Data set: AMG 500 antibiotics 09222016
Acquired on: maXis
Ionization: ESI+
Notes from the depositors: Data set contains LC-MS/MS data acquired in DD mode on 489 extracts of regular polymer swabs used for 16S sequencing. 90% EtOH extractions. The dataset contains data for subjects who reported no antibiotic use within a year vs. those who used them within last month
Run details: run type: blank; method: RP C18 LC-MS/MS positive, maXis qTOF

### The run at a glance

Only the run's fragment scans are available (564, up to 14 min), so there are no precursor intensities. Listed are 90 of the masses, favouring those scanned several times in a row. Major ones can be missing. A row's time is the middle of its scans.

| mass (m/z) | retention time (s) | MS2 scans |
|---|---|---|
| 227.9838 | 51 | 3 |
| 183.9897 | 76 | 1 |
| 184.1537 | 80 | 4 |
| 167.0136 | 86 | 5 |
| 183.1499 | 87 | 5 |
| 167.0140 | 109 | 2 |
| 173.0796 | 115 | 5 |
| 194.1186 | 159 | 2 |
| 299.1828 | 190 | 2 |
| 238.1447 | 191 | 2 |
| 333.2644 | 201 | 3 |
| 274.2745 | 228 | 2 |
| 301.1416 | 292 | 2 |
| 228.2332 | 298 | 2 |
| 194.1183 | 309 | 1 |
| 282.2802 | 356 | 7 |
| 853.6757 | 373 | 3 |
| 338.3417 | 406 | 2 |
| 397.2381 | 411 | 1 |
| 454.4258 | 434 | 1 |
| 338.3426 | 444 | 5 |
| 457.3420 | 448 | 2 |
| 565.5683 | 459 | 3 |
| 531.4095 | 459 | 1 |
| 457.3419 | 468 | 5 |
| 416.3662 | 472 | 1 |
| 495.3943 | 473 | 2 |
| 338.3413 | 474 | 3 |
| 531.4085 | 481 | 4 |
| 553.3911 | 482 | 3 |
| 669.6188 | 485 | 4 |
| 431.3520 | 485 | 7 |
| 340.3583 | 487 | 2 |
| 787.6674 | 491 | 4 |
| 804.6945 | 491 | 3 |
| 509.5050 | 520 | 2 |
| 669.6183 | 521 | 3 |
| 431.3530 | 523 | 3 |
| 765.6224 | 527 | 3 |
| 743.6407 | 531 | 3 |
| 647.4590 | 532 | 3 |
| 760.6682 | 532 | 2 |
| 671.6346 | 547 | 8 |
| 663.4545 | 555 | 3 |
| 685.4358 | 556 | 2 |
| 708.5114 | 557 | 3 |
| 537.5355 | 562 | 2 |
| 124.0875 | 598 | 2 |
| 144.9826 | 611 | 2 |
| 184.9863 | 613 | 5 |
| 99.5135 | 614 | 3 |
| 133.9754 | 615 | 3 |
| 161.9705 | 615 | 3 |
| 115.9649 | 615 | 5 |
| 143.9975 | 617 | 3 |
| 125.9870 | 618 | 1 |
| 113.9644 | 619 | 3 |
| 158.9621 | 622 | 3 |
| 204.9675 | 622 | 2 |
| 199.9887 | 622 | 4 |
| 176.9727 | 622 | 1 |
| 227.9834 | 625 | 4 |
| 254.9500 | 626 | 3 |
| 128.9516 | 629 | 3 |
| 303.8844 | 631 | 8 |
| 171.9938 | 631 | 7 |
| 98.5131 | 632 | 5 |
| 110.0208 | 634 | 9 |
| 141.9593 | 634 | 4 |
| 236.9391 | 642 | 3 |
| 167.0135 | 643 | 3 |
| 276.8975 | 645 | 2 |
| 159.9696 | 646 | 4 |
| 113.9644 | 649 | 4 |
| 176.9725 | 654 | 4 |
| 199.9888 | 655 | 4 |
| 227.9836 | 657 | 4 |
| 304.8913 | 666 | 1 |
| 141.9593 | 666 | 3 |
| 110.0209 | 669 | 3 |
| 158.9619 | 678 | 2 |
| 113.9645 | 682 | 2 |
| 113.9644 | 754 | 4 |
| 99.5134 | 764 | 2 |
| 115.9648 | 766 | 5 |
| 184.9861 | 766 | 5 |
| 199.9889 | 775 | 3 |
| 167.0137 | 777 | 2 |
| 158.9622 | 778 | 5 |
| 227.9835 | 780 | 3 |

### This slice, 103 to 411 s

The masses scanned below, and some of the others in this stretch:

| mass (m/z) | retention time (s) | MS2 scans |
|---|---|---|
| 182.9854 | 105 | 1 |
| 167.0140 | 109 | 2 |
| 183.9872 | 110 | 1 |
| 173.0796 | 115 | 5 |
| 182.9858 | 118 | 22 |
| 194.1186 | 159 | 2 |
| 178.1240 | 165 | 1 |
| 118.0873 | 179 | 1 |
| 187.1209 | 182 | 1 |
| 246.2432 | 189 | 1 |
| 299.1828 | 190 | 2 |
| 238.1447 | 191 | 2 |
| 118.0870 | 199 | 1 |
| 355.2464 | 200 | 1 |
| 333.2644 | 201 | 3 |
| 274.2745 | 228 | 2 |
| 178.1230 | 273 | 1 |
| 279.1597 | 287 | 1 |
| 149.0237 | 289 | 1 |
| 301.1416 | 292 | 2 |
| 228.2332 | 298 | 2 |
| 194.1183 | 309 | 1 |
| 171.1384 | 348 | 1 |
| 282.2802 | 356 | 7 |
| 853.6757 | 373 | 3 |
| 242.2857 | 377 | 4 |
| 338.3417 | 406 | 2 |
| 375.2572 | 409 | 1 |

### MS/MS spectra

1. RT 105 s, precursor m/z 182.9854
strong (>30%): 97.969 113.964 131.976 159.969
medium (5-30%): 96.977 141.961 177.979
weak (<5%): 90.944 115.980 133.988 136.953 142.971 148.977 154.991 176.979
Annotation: Reads as inorganic or metal-containing ion.

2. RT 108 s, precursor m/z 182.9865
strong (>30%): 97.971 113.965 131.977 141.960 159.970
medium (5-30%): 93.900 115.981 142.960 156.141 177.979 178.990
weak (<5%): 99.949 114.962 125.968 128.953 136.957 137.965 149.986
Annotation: Reads as inorganic or metal-containing ion.

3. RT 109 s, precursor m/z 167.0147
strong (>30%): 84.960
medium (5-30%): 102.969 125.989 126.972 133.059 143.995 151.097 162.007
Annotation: Probably not a sample metabolite as such: manganese adduct ion, MnC6H10NO+.

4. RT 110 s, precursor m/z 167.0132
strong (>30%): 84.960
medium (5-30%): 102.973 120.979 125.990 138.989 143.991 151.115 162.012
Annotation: Reads as inorganic or metal-containing ion.

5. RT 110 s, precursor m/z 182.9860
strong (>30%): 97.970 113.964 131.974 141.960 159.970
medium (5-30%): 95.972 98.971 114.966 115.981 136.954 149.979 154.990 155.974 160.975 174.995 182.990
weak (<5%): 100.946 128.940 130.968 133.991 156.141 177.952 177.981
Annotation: Reads as inorganic or metal-containing ion.

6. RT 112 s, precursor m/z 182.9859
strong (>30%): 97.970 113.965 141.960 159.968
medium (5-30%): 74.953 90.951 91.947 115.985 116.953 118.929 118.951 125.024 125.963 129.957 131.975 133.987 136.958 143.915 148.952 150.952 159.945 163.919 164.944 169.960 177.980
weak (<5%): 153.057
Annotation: Reads as inorganic or metal-containing ion.

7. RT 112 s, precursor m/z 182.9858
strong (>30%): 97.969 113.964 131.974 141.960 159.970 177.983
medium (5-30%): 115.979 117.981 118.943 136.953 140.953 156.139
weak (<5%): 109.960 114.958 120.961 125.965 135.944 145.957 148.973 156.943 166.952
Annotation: Reads as inorganic or metal-containing ion.

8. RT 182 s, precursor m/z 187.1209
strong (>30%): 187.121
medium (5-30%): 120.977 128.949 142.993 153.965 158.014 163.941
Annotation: Ion formula probably C10H16N2Na+. Another ion of the same compound would help confirm this.

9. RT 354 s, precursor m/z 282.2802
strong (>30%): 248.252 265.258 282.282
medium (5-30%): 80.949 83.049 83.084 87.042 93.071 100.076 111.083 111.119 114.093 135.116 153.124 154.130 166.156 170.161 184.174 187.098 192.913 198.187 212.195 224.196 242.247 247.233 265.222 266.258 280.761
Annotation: Not annotated.

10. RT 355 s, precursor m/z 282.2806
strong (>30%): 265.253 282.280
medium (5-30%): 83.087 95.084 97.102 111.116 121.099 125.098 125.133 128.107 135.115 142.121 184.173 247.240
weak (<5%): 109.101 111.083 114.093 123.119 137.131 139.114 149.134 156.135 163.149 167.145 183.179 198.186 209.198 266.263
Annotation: The ion is C18H36NO+. A better scan would help confirm this.

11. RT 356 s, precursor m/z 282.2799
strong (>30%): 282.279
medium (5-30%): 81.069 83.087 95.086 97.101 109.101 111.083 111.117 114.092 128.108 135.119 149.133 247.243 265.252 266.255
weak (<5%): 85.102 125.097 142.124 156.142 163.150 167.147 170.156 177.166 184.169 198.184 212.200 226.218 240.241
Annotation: Tentatively the lipid FA 18:1 amide (C18H35NO, [M+H]+).
Peaks: 81.069 C6H9+; 85.102 C6H13+; 95.086 C7H11+; 97.101 C7H13+; 109.101 C8H13+; 111.117 C8H15+; 114.092 C6H12NO+; 128.108 C7H14NO+; 149.133 C11H17+; 184.169 C11H22NO+ (C7H14 lost); 198.184 C12H24NO+ (C6H12 lost); 212.200 C13H26NO+ (C5H10 lost); 226.218 C14H28NO+ (C4H8 lost); 247.243 C18H31+ (H2O + NH3 lost); 265.252 C18H33O+ (NH3 lost); 282.279 C18H36NO+ precursor

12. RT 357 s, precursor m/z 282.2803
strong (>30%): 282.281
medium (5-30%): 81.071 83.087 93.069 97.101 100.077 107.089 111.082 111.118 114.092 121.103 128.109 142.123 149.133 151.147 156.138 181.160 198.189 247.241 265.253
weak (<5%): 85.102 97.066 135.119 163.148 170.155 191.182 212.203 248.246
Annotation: The ion is C18H36NO+. A better scan would help confirm this.

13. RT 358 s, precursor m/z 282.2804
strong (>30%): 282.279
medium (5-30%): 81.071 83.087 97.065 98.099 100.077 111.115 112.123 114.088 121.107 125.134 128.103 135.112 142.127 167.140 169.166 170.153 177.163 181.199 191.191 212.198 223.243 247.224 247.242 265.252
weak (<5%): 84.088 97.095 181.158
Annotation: The ion is C18H36NO+. A better scan would help confirm this.

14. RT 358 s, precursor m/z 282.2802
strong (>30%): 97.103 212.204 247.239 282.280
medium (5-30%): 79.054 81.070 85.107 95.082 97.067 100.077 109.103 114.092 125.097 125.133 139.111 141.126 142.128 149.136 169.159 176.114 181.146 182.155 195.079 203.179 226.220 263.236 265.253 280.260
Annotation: The ion is C18H36NO+.

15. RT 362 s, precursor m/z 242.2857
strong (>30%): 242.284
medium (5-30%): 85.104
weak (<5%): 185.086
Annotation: Ion formula probably C16H36N+. A better scan would help confirm this.

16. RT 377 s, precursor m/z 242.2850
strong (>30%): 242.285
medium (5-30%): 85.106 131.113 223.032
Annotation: Ion formula probably C16H36N+.

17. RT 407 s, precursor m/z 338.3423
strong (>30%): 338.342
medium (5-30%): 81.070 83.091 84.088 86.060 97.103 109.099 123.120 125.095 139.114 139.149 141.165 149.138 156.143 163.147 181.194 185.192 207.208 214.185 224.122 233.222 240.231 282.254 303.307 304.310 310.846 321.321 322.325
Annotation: Ion formula probably C22H44NO+.

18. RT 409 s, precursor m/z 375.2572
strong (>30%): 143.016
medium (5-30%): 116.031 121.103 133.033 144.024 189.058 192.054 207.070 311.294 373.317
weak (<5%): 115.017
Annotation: Tentatively ethyl 3-(3-dodecoxy-3-oxopropyl)sulfanylpropanoate, CCCCCCCCCCCCOC(=O)CCSCCC(=O)OCC or a related isomer (C20H38O4S, [M+H]+).
Peaks: 143.016 C6H7O2S+; 189.058 C8H13O3S+; 311.294 C20H39O2+ (O2S lost)

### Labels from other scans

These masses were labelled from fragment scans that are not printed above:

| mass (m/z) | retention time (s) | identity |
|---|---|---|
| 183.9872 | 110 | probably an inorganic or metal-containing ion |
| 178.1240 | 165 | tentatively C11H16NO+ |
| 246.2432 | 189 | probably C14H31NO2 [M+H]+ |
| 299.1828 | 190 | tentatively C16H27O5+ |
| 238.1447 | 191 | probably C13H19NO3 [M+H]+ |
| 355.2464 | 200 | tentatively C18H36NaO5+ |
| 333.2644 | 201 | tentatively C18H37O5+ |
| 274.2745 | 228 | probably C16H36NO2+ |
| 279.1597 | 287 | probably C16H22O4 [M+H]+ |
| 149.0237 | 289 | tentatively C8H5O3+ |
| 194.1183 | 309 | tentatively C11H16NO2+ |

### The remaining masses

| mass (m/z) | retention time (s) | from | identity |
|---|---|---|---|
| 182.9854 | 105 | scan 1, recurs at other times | probably an inorganic or metal-containing ion (perhaps background, or a peak's tail) |
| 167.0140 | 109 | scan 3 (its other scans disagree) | probably a manganese adduct ion |
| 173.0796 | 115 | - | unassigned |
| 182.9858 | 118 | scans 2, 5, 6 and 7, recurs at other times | probably an inorganic or metal-containing ion (perhaps background, or a peak's tail) |
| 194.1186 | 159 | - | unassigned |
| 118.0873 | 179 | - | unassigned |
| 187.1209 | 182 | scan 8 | tentatively C10H16N2Na+ |
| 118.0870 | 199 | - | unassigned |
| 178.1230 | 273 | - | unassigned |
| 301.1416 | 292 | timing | probably [M+Na]+ of the molecule that gives 279.1597 (C16H22O4) |
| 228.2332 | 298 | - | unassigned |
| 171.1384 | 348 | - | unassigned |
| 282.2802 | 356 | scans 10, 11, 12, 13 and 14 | tentatively FA 18:1 amide, C18H35NO [M+H]+, usually a lab contaminant |
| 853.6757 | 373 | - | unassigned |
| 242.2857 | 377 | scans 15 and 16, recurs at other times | tentatively C16H36N+ (perhaps background, or a peak's tail) |
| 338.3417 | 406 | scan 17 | tentatively C22H44NO+ |
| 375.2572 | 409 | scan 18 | tentatively ethyl 3-(3-dodecoxy-3-oxopropyl)sulfanylpropanoate or an isomer, C20H38O4S [M+H]+, usually a lab contaminant |

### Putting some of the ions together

- At 287 s, 2 masses probably come from one molecule, C16H22O4: 279.1597 [M+H]+ and 301.1416 [M+Na]+.